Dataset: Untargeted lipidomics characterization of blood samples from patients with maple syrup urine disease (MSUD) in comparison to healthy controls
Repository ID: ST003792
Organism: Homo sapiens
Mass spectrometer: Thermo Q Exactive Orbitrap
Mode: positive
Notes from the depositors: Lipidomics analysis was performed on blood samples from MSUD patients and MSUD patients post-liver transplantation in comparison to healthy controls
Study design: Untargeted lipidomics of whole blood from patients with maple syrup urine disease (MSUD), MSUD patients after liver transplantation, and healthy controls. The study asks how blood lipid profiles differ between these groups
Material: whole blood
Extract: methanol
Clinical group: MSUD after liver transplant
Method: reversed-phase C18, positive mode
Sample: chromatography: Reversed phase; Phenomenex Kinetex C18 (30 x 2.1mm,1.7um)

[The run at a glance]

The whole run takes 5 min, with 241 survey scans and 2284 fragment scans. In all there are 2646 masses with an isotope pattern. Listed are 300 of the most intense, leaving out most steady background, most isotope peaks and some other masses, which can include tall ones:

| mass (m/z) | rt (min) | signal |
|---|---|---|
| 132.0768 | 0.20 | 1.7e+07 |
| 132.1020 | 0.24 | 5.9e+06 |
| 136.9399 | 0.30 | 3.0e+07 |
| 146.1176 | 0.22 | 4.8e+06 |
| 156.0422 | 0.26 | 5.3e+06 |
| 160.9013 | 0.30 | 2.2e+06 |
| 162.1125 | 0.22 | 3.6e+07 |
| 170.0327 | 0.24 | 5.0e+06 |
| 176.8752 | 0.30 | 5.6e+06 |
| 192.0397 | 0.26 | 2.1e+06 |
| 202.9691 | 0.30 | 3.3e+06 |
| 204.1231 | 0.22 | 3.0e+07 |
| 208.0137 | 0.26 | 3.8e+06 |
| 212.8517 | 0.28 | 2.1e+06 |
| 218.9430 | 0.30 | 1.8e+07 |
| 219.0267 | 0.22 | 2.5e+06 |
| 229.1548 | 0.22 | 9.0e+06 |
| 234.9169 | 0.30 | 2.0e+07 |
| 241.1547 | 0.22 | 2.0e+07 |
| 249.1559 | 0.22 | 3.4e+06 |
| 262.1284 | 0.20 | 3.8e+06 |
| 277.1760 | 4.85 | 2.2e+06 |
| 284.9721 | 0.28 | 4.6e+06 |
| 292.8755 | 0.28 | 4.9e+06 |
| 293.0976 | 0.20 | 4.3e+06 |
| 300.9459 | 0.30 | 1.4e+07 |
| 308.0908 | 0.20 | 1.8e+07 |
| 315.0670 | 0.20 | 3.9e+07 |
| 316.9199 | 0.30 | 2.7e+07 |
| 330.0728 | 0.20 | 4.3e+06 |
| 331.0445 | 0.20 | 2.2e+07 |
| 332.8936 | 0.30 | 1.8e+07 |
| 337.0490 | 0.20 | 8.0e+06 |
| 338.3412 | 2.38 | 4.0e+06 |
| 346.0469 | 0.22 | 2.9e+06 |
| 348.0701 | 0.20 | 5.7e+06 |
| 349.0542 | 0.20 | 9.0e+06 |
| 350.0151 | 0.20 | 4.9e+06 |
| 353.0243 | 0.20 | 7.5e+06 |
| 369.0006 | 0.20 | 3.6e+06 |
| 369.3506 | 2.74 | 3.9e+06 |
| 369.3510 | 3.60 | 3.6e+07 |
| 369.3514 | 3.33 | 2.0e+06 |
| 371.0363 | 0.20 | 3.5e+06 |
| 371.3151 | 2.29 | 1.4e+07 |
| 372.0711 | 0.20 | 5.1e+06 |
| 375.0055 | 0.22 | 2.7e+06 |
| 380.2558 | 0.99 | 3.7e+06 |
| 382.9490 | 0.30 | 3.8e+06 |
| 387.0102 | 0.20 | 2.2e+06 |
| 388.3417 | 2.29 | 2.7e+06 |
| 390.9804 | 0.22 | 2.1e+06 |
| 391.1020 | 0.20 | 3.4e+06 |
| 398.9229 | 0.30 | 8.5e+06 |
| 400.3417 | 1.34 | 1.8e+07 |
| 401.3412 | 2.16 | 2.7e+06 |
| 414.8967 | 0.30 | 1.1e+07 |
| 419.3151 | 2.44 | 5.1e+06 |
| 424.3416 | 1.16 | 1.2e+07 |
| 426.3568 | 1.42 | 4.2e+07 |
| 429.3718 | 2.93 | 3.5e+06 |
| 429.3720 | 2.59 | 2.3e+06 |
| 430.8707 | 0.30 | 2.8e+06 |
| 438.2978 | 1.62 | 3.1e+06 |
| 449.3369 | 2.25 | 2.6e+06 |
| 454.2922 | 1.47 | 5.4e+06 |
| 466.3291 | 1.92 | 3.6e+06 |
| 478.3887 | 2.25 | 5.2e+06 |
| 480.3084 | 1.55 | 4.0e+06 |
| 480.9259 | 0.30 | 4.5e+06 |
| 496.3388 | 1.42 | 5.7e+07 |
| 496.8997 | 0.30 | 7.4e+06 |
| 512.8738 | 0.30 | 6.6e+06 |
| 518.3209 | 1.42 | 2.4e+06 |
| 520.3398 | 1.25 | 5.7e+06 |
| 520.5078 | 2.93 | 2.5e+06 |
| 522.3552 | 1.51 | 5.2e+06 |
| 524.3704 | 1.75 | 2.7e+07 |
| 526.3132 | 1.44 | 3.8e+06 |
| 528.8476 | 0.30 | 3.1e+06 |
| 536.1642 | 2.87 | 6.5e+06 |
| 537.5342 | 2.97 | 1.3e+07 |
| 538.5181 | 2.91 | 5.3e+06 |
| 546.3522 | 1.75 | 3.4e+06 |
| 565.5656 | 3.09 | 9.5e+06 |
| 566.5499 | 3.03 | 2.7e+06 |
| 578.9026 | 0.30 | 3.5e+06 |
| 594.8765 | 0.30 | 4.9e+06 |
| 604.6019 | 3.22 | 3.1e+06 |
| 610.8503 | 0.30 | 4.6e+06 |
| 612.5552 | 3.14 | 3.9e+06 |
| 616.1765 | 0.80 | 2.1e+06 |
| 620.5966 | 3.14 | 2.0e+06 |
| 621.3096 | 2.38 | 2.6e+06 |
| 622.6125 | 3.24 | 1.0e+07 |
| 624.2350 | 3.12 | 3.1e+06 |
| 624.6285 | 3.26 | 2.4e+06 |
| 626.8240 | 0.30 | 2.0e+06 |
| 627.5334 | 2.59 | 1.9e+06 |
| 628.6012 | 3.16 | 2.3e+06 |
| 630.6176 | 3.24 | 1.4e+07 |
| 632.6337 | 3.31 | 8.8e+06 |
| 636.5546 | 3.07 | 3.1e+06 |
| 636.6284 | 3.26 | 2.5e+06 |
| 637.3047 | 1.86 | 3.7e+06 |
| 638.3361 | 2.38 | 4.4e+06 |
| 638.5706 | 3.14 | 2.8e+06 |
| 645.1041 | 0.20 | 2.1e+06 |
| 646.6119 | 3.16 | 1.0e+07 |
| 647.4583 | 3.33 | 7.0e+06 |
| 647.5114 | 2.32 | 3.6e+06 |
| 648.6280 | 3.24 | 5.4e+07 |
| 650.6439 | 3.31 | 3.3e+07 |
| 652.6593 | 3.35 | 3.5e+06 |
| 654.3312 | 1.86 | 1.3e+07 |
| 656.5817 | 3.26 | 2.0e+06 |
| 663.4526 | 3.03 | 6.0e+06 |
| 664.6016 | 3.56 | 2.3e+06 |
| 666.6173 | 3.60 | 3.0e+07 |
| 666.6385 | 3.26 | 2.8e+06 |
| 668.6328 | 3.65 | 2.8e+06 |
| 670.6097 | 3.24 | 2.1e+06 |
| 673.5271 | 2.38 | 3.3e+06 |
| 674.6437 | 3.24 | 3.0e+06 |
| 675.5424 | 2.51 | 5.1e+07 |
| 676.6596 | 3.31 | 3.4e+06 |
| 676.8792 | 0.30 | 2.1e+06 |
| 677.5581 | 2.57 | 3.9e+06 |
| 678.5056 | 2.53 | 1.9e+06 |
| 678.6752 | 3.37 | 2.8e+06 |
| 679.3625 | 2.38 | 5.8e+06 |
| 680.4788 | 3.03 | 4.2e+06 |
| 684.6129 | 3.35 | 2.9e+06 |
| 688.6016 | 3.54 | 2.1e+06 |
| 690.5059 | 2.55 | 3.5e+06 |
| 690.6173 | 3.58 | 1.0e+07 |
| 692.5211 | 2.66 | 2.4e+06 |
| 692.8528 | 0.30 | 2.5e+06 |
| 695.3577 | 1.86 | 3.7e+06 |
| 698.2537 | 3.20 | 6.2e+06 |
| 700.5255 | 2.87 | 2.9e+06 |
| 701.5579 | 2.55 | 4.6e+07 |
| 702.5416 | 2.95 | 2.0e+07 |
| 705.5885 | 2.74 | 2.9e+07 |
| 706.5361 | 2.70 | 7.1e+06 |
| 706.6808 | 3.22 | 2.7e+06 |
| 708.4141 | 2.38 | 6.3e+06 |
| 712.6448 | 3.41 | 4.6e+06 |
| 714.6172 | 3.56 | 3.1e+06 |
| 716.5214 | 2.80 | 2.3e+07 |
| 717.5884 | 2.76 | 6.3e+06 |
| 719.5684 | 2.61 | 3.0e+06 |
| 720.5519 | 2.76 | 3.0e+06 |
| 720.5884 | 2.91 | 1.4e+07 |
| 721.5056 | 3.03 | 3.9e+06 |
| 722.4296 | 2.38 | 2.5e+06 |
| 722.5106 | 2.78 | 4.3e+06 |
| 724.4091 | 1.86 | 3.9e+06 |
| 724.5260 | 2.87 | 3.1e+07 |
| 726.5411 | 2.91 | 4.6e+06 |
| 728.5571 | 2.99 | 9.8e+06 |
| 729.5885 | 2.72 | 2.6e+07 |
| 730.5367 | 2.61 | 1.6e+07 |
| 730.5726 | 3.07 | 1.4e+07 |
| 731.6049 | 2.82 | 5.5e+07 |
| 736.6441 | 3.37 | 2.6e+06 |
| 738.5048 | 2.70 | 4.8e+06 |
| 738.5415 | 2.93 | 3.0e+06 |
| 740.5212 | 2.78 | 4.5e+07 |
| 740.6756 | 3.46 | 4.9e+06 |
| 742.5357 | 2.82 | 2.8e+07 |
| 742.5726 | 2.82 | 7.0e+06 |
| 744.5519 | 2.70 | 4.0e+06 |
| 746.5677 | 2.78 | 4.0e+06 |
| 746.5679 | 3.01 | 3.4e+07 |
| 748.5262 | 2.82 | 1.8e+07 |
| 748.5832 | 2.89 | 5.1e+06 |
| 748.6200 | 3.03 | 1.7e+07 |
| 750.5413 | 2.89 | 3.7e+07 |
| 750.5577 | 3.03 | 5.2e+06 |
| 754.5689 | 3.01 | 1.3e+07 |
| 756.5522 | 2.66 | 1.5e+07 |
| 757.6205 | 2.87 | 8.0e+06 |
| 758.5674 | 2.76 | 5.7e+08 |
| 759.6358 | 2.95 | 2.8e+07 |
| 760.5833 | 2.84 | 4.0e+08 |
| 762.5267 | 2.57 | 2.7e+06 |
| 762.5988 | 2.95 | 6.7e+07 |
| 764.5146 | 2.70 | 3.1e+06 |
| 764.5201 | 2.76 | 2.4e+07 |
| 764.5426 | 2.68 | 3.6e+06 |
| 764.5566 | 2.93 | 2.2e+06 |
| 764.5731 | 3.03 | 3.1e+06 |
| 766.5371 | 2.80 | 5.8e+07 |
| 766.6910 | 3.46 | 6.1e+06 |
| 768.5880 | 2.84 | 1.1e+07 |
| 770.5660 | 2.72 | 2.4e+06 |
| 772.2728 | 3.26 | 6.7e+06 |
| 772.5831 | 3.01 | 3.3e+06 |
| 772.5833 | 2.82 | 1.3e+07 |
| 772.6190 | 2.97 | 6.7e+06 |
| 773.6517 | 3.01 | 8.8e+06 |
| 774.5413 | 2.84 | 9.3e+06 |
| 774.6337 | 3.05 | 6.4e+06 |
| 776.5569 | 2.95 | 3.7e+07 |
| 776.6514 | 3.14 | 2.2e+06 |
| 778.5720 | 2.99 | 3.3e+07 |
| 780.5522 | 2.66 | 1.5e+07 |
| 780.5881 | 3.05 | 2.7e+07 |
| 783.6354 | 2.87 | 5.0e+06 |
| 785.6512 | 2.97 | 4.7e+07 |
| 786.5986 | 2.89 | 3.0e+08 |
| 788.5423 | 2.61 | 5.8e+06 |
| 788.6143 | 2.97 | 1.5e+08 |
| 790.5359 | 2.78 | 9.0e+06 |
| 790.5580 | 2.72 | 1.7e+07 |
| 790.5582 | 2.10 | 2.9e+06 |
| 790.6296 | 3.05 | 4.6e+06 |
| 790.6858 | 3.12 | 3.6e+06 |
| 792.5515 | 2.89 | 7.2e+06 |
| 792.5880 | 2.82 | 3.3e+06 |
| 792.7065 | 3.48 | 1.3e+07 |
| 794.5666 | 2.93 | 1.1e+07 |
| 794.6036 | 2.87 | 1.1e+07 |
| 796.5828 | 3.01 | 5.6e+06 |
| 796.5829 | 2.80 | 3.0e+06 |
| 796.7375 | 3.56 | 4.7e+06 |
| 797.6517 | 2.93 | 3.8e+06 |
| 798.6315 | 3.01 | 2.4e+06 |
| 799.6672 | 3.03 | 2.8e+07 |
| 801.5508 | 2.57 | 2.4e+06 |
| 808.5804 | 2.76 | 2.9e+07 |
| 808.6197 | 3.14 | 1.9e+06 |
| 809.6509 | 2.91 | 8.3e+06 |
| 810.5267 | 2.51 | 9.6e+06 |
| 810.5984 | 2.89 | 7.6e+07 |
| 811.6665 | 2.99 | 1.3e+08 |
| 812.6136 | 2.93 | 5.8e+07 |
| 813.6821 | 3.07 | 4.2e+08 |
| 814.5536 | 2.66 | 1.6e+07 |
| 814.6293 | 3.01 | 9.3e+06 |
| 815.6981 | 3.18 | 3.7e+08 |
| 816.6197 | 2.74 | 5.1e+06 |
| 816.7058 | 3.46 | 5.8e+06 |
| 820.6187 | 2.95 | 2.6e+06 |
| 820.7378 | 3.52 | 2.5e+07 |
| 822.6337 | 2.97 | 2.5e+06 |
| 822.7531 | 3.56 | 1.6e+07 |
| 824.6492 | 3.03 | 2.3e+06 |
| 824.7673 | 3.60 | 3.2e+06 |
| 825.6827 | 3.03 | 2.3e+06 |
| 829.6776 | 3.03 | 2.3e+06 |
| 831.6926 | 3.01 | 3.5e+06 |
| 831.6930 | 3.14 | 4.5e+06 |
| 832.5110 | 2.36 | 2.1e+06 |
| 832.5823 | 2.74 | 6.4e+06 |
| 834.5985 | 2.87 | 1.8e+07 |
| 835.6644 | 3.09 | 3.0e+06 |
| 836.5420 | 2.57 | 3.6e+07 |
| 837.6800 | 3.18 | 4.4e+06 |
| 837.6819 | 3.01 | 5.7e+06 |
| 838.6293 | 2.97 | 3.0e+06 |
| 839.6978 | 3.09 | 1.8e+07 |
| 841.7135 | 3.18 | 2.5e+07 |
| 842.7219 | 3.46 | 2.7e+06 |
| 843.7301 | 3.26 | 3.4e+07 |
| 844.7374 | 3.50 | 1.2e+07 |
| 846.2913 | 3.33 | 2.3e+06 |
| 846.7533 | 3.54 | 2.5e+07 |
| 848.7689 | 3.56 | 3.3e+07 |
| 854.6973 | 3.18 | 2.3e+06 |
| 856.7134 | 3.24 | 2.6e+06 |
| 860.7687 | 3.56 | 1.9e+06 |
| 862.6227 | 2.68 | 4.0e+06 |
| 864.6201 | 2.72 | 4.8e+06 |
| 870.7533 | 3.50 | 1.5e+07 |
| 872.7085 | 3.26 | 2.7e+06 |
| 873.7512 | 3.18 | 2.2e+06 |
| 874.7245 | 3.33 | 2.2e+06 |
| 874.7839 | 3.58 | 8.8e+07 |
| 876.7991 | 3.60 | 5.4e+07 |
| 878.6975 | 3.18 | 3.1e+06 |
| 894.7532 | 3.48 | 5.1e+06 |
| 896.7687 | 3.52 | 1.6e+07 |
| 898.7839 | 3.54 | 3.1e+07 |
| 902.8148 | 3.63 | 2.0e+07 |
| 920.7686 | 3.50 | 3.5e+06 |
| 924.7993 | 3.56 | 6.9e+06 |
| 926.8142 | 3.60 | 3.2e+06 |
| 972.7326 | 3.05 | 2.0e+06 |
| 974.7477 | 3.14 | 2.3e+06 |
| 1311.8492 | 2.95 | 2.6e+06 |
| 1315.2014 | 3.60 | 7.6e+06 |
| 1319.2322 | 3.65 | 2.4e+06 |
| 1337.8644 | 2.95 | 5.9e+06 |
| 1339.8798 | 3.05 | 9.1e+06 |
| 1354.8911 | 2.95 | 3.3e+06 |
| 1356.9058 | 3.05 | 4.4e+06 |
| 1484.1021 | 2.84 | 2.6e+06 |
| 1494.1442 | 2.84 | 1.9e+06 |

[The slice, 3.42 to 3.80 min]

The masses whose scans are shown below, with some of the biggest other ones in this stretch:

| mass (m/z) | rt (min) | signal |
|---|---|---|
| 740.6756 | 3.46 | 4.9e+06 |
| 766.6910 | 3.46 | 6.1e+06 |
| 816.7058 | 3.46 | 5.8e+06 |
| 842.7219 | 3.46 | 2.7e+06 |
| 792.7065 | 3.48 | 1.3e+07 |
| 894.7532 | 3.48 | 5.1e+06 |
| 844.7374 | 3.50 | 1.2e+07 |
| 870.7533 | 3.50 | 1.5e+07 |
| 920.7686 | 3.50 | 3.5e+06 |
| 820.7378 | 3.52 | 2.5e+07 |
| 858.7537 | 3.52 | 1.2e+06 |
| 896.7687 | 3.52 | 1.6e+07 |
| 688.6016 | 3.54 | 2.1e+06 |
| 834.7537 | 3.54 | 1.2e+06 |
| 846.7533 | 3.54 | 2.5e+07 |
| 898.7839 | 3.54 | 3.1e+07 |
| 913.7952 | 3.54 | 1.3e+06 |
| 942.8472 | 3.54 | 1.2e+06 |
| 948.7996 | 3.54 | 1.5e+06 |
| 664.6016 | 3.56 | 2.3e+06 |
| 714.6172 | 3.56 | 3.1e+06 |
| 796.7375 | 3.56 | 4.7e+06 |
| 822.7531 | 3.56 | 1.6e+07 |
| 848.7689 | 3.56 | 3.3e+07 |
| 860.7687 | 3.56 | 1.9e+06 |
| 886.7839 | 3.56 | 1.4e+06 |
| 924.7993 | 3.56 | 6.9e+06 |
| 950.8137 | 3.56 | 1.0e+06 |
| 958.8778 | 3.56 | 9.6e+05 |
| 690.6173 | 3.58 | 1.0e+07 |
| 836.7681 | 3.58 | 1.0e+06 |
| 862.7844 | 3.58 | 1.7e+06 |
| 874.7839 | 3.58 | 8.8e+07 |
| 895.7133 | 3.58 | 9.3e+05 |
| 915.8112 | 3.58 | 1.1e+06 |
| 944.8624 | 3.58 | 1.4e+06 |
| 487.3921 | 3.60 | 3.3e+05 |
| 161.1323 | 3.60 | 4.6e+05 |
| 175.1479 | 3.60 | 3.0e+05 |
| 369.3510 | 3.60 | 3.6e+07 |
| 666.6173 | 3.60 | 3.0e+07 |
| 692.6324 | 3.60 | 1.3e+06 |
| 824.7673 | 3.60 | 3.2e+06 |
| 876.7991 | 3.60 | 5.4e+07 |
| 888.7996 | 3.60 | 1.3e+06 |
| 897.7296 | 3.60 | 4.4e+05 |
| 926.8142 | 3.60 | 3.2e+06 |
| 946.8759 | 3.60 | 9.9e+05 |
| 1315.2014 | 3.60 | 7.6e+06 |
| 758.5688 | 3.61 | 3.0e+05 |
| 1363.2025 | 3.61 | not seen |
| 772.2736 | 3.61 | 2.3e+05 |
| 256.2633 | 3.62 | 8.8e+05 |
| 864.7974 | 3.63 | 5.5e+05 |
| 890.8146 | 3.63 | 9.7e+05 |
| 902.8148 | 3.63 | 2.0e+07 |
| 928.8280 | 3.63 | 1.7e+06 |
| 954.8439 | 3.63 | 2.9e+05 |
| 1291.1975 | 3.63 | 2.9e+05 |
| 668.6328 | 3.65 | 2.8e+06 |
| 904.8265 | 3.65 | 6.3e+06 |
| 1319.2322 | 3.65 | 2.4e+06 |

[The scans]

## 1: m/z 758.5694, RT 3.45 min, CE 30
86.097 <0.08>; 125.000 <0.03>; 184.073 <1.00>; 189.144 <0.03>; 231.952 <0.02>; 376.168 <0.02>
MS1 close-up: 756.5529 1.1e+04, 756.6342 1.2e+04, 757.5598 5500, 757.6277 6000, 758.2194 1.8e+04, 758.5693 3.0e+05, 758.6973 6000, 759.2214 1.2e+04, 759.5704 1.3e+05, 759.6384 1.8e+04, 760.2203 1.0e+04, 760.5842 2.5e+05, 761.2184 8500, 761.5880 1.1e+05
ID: Level 3: PC 34:2 | C42H80NO8P | [M+H]+.
Fragment ions: 86.097: C5H12N+; 184.073: C5H15NO4P+

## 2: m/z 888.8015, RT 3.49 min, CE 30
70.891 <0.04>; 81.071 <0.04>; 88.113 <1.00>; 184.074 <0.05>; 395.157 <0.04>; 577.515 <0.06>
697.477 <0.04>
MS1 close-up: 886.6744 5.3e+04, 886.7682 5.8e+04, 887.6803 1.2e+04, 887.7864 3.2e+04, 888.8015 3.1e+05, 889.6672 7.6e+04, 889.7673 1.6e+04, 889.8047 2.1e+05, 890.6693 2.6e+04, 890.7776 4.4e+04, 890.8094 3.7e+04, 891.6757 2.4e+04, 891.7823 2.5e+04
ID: Ion formula probably C56H106NO6+. A better scan would help confirm this. Estimated probability 0.82.

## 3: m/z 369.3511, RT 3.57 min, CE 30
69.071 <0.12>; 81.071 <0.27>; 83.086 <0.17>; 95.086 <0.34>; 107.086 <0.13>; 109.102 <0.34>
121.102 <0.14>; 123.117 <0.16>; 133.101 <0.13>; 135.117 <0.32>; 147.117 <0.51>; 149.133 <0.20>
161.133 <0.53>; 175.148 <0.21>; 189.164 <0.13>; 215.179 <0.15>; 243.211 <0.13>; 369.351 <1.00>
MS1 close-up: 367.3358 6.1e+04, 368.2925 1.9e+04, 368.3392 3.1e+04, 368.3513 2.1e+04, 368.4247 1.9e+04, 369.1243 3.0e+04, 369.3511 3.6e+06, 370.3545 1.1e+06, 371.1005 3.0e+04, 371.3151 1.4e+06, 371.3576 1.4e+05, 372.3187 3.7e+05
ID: The ion is C27H45+. Estimated probability 1.00. Class: Steroids and steroid derivatives. May be an in-source fragment.
Fragment ions: 69.071: C5H9+; 81.071: C6H9+; 83.086: C6H11+; 95.086: C7H11+; 107.086: C8H11+; 109.102: C8H13+; 121.102: C9H13+; 123.117: C9H15+; 133.101: C10H13+; 135.117: C10H15+; 147.117: C11H15+; 149.133: C11H17+; 161.133: C12H17+; 175.148: C13H19+; 215.179: C16H23+; 243.211: C18H27+; 369.351: C27H45+ precursor

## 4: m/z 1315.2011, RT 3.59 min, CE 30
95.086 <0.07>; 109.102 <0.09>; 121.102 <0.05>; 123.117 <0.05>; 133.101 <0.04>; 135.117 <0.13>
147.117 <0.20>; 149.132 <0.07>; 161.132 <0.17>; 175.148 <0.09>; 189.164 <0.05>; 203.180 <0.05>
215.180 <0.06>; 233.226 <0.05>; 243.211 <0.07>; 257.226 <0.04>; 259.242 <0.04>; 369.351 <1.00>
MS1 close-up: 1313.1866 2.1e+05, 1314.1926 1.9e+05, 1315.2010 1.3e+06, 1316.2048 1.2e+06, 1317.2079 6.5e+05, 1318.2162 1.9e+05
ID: [2M+NH4]+ of CE 18:2, C45H76O2. This ion alone may not settle the call. Estimated probability 0.91.
Fragment ions: 95.086: C7H11+; 109.102: C8H13+; 121.102: C9H13+; 123.117: C9H15+; 133.101: C10H13+; 135.117: C10H15+; 147.117: C11H15+; 149.132: C11H17+; 161.132: C12H17+; 175.148: C13H19+; 189.164: C14H21+; 203.180: C15H23+; 215.180: C16H23+; 233.226: C17H29+; 243.211: C18H27+; 257.226: C19H29+; 259.242: C19H31+; 369.351: C27H45+

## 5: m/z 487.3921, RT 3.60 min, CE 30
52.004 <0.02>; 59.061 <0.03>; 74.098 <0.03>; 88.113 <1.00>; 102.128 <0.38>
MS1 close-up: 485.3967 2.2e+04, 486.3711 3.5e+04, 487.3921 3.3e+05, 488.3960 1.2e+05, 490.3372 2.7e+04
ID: Candidate ion formulas, none certain: C27H55N2O3S+ 0.35.

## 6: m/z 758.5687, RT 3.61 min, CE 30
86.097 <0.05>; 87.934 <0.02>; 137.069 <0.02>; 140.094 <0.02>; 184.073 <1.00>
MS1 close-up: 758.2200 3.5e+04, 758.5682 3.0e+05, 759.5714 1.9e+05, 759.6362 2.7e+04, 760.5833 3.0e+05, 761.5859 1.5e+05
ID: Level 3: PC 34:2 | C42H80NO8P | [M+H]+.
Fragment ions: 86.097: C5H12N+; 184.073: C5H15NO4P+

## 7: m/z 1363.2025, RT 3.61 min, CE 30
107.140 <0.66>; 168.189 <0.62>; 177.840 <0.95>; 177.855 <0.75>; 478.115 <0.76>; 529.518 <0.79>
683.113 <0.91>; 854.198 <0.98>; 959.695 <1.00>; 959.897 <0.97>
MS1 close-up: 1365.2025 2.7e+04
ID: Ion formula probably C94H156NO4+. This ion alone may not settle the call. Some main peaks are unassigned, so the spectrum may be mixed.

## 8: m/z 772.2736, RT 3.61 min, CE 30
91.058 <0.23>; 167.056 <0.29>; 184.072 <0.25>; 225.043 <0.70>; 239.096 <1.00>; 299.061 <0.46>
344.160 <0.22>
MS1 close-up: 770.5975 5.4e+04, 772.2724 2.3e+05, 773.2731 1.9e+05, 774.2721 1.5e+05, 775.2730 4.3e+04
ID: Reads as siloxane background ion. Estimated probability 0.95.

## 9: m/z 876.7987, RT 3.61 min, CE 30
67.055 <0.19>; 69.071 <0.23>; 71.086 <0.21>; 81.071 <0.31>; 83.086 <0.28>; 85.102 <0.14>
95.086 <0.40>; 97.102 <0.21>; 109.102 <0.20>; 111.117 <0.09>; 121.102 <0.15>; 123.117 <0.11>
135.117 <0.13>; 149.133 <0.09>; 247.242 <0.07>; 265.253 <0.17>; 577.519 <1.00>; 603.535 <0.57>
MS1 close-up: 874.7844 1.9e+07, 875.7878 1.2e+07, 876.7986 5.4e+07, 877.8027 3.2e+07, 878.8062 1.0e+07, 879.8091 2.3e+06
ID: Level 3: TG 52:2 | C55H102O6 | [M+NH4]+. Only the total of carbons and double bonds is known.
Fragment ions: 67.055: C5H7+; 69.071: C5H9+; 71.086: C5H11+; 81.071: C6H9+; 83.086: C6H11+; 85.102: C6H13+; 95.086: C7H11+; 97.102: C7H13+; 109.102: C8H13+; 111.117: C8H15+; 121.102: C9H13+; 123.117: C9H15+; 135.117: C10H15+; 149.133: C11H17+; 265.253: C18H33O+; 577.519: C37H69O4+; 603.535: C39H71O4+

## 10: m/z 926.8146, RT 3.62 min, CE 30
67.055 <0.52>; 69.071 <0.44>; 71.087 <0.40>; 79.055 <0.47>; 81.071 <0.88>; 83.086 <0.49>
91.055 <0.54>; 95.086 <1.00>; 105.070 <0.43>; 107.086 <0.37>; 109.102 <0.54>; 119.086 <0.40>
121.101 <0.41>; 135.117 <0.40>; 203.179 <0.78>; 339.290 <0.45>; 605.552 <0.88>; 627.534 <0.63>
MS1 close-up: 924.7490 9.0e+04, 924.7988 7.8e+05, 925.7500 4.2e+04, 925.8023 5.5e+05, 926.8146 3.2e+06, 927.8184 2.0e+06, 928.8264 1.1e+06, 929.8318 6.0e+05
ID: The ion is C57H109NNaO6+. This ion alone may not settle the call. Estimated probability 0.96.
Fragment ions: 67.055: C5H7+; 69.071: C5H9+; 71.087: C5H11+; 79.055: C6H7+; 81.071: C6H9+; 83.086: C6H11+; 91.055: C7H7+; 95.086: C7H11+; 105.070: C8H9+; 107.086: C8H11+; 109.102: C8H13+; 119.086: C9H11+; 121.101: C9H13+; 135.117: C10H15+; 203.179: C15H23+; 627.534: C39H72NaO4+

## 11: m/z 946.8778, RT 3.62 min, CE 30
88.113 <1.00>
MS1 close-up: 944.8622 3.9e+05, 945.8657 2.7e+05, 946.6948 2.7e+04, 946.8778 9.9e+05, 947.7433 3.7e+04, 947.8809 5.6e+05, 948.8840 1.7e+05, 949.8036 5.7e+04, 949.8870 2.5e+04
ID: The ion is C60H116NO6+. Estimated probability 0.92. Class: Glycerolipids.

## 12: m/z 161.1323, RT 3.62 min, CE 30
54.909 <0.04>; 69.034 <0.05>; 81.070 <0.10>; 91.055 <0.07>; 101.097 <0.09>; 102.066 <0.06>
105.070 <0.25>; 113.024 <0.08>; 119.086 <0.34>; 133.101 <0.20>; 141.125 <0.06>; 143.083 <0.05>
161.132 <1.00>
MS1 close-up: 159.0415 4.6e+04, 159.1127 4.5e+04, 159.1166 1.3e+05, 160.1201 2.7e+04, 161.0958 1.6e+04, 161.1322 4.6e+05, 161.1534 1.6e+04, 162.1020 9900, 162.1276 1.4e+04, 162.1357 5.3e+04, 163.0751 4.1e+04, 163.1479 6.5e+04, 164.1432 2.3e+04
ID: Appears at about the same time as scan 4, whose fragments include this mass, so it may be a piece formed before the scan. From this scan alone: The ion is C12H17+. May be an in-source fragment. Estimated probability 1.00.
Fragment ions: 81.070: C6H9+ (loss of C6H8); 91.055: C7H7+ (loss of C5H10); 105.070: C8H9+ (loss of C4H8); 119.086: C9H11+ (loss of C3H6); 133.101: C10H13+ (loss of C2H4); 161.132: C12H17+ precursor

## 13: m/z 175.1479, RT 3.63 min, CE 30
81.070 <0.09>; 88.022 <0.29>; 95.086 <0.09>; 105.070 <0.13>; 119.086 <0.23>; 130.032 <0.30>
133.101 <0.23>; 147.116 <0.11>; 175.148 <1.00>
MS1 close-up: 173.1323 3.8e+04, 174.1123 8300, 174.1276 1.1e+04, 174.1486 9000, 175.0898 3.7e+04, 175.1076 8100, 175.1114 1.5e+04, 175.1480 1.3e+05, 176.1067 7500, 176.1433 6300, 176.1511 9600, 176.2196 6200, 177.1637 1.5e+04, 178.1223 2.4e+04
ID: Appears at about the same time as scan 3, which has this ion among its fragments, so it may be a piece formed before the scan. From this scan alone: Ion formula probably C13H19+. May be an in-source fragment. Estimated probability 0.74.
Fragment ions: 81.070: C6H9+ (loss of C7H10); 95.086: C7H11+ (loss of C6H8); 105.070: C8H9+ (loss of C5H10); 119.086: C9H11+ (loss of C4H8); 133.101: C10H13+ (loss of C3H6); 175.148: C13H19+ precursor

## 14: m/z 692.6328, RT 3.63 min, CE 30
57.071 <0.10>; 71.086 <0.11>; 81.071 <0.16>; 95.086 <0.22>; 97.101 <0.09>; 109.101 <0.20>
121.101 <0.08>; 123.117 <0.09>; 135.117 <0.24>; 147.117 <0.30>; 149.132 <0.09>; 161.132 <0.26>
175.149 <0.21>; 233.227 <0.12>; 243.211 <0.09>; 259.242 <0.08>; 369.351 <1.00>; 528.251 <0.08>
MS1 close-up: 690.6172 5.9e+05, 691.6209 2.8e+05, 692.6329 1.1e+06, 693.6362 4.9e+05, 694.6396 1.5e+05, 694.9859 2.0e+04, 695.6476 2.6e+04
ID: Fragments are those of a cholesteryl ester. Mass fits CE 20:3, C47H78O2, as [M+NH4]+.
Fragment ions: 57.071: C4H9+; 71.086: C5H11+; 81.071: C6H9+; 95.086: C7H11+; 97.101: C7H13+; 109.101: C8H13+; 121.101: C9H13+; 123.117: C9H15+; 135.117: C10H15+; 147.117: C11H15+; 149.132: C11H17+; 175.149: C13H19+; 233.227: C17H29+; 243.211: C18H27+; 259.242: C19H31+

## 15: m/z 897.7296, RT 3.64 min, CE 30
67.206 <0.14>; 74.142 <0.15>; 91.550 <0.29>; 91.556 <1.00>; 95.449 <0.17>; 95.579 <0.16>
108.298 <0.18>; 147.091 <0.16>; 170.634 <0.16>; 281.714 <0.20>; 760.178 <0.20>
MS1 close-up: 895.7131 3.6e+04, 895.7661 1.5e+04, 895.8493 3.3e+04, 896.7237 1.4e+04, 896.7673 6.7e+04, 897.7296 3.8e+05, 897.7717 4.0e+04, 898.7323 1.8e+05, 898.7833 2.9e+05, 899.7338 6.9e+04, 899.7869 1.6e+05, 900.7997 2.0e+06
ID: Comes out with scan 9, and together they fit one molecule, C55H102O6, as [M+NH4]+ there and [M+K]+ here. The ion is then C55H102KO6+.

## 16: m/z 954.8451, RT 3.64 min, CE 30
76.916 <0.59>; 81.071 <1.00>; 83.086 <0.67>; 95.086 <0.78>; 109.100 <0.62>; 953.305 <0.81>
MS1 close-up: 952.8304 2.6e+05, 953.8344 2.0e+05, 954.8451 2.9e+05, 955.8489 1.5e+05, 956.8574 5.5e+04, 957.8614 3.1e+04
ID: Likely formula C61H108O6 ([M+NH4]+, ion C61H112NO6+). Estimated probability 0.88.
Fragment ions: 81.071: C6H9+; 83.086: C6H11+; 95.086: C7H11+

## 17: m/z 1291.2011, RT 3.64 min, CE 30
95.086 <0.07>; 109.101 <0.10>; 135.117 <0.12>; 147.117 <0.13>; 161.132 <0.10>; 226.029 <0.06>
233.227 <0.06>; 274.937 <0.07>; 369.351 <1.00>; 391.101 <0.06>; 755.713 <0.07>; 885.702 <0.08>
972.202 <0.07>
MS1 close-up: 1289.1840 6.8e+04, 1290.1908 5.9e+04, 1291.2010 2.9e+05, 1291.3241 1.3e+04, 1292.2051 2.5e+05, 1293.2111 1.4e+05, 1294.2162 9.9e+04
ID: Unassigned.

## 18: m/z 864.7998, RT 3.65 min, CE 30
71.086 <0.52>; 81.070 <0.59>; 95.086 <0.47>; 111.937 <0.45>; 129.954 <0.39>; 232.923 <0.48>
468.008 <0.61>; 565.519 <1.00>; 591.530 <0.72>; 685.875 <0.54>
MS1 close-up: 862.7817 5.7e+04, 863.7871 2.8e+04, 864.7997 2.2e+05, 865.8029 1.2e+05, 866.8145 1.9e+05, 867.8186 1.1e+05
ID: Likely formula C54H102O6 ([M+NH4]+, ion C54H106NO6+).

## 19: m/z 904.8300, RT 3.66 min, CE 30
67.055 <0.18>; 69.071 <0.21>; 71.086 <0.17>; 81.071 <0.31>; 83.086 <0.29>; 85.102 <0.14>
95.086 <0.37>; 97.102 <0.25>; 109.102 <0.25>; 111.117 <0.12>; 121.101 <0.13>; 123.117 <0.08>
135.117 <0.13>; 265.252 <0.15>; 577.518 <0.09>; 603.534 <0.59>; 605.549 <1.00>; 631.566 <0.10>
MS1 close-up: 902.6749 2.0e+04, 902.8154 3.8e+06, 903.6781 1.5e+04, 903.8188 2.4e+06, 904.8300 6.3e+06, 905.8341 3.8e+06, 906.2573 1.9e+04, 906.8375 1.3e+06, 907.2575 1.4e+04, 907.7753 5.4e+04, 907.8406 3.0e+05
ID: triacylglycerol; TG 54:2; C57H106O6; [M+NH4]+.
Fragment ions: 67.055: C5H7+; 69.071: C5H9+; 71.086: C5H11+; 81.071: C6H9+; 83.086: C6H11+; 85.102: C6H13+; 95.086: C7H11+; 97.102: C7H13+; 109.102: C8H13+; 111.117: C8H15+; 121.101: C9H13+; 123.117: C9H15+; 135.117: C10H15+; 631.566: C41H75O4+

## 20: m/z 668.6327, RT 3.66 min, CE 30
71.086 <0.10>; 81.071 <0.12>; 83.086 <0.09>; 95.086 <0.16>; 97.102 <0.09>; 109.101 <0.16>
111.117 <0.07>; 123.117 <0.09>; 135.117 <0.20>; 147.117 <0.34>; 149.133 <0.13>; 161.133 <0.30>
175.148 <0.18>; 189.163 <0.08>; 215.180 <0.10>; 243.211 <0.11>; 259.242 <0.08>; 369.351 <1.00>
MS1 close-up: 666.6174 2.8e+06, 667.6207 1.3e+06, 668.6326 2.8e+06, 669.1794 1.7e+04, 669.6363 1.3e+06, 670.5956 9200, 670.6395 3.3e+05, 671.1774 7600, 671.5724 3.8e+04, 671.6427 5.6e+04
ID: Lipid: CE 18:1 (C45H78O2, [M+NH4]+).
Fragment ions: 71.086: C5H11+; 81.071: C6H9+; 83.086: C6H11+; 95.086: C7H11+; 97.102: C7H13+; 109.101: C8H13+; 111.117: C8H15+; 123.117: C9H15+; 135.117: C10H15+; 147.117: C11H15+; 149.133: C11H17+; 161.133: C12H17+; 175.148: C13H19+; 215.180: C16H23+; 243.211: C18H27+; 369.351: C27H45+

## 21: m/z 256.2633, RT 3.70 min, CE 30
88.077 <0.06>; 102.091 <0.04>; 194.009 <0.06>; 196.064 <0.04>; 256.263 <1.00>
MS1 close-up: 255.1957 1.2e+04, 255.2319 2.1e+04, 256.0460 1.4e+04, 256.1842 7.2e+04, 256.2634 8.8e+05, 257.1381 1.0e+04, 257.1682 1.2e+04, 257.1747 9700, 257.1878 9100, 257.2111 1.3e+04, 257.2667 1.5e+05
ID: The ion is C16H34NO+. A better scan would help confirm this.

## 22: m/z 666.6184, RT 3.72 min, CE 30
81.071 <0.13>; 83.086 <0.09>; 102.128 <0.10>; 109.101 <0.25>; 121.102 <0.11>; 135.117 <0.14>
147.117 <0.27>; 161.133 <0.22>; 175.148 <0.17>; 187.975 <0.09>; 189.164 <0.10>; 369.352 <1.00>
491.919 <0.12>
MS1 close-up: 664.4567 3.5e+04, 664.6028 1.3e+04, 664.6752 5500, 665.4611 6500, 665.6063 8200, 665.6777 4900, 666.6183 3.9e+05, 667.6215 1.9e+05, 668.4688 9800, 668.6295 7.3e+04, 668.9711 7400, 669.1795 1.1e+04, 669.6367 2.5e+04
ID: Elutes with scan 4, and the two masses fit one molecule, C45H76O2, as [2M+NH4]+ there and [M+NH4]+ here. Lipid: CE 18:2 (C45H76O2, [M+NH4]+).
Fragment ions: 81.071: C6H9+; 83.086: C6H11+; 102.128: C6H16N+; 109.101: C8H13+; 121.102: C9H13+; 135.117: C10H15+; 147.117: C11H15+; 161.133: C12H17+; 175.148: C13H19+; 189.164: C14H21+; 369.352: C27H45+

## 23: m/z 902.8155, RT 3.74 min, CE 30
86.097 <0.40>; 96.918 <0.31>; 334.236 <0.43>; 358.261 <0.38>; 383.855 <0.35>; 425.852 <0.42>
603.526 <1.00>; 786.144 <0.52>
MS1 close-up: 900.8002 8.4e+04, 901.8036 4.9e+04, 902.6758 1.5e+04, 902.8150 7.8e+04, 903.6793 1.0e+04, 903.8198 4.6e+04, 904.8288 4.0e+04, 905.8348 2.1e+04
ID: The ion is C57H108NO6+. Estimated probability 0.99. Class: Glycerolipids.
Fragment ions: 358.261: C19H36NO5+; 603.526: C38H69NO4+•

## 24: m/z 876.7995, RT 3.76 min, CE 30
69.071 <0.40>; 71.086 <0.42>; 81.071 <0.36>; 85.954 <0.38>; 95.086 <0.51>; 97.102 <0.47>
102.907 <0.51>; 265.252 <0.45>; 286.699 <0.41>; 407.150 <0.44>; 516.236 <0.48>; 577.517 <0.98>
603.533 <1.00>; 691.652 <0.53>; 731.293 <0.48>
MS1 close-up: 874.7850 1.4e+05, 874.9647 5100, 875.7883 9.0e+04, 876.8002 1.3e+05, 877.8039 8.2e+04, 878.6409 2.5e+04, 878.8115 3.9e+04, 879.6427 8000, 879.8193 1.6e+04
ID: The ion is C55H106NO6+.

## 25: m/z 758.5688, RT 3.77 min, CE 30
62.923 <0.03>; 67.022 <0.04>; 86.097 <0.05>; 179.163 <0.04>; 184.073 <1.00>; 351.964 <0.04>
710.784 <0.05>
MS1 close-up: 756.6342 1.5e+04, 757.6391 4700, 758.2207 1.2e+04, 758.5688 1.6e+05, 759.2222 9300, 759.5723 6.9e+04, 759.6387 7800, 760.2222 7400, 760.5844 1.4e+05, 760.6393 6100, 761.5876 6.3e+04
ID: Fragments are those of a phosphatidylcholine. Mass fits PC 34:2, C42H80NO8P, as [M+H]+.
Fragment ions: 86.097: C5H12N+; 184.073: C5H15NO4P+

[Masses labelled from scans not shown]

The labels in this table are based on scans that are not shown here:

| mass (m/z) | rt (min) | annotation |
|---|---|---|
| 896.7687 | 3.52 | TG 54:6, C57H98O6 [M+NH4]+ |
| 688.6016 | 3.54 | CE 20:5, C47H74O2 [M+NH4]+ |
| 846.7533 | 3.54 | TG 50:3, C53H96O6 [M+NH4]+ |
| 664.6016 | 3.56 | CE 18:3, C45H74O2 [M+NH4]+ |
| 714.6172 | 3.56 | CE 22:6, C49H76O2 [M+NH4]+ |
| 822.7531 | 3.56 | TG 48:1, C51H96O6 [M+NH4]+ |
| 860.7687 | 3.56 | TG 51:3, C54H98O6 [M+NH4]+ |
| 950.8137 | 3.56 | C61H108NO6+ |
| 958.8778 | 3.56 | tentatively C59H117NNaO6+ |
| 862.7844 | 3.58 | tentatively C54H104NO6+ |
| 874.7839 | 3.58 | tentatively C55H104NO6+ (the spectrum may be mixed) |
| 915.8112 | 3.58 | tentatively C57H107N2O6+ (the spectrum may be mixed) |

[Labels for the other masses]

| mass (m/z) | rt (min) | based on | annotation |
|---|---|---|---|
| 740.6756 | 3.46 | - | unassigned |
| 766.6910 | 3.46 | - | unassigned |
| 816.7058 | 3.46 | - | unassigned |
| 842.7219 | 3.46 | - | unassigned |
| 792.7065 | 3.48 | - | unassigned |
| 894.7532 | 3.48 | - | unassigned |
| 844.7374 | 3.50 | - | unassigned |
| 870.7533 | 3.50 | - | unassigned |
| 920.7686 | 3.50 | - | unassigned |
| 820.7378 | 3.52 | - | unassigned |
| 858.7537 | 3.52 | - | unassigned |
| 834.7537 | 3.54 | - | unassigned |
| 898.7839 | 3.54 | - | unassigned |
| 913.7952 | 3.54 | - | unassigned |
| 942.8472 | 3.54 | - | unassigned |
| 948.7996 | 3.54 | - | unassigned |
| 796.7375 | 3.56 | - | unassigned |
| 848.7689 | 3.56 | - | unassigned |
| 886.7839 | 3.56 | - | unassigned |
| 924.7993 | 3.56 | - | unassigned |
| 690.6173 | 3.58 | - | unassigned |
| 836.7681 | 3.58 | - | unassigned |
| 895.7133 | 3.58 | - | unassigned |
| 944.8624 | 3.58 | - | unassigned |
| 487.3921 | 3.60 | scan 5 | unassigned |
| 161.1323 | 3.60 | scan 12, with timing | C12H17+, probably an in-source fragment of the molecule that gives 666.6173 (CE 18:2) |
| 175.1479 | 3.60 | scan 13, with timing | C13H19+, probably an in-source fragment of the molecule that gives 666.6173 (CE 18:2) |
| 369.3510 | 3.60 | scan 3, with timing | C27H45+, probably an in-source fragment of the molecule that gives 666.6173 (CE 18:2) |
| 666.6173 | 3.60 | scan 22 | CE 18:2, C45H76O2 [M+NH4]+ |
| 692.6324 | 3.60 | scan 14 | CE 20:3, C47H78O2 [M+NH4]+ |
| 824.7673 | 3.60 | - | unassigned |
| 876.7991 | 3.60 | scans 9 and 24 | TG 52:2, C55H102O6 [M+NH4]+ |
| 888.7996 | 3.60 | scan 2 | tentatively C56H106NO6+ |
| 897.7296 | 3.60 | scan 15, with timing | probably [M+K]+ of the molecule that gives 876.7991 (TG 52:2) |
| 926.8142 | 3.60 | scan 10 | probably C57H109NNaO6+ |
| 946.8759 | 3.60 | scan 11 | C60H116NO6+ |
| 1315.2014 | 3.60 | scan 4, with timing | probably [2M+NH4]+ of the molecule that gives 666.6173 (CE 18:2) |
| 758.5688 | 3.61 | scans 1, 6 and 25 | PC 34:2, C42H80NO8P [M+H]+ |
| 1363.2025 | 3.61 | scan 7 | tentatively C94H156NO4+ (the spectrum may be mixed) (not in the survey scan, so doubtful) |
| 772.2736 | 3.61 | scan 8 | probably a siloxane background ion |
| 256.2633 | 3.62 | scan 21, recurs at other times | probably C16H34NO+ (perhaps background, or a peak's tail) |
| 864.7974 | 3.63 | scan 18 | probably C54H102O6 [M+NH4]+ |
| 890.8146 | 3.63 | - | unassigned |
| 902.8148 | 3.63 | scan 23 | C57H108NO6+ |
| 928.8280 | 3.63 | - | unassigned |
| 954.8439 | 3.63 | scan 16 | probably C61H108O6 [M+NH4]+ |
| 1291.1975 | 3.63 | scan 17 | unassigned |
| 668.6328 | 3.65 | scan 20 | CE 18:1, C45H78O2 [M+NH4]+ |
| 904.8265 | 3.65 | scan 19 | TG 54:2, C57H106O6 [M+NH4]+ |
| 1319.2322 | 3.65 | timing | probably [2M+NH4]+ of the molecule that gives 668.6328 (CE 18:1) |

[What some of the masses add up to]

- At 3.60 min, 2 masses probably come from one molecule, TG 52:2 (C55H102O6): 876.7991 [M+NH4]+ and 897.7296 [M+K]+.
- At 3.60 min, 5 masses probably come from one molecule, CE 18:2 (C45H76O2): 666.6173 [M+NH4]+, 1315.2014 [2M+NH4]+, 161.1323 fragment, 175.1479 fragment and 369.3510 fragment.
- At 3.65 min, 2 masses probably come from one molecule, CE 18:1 (C45H78O2): 668.6328 [M+NH4]+ and 1319.2322 [2M+NH4]+.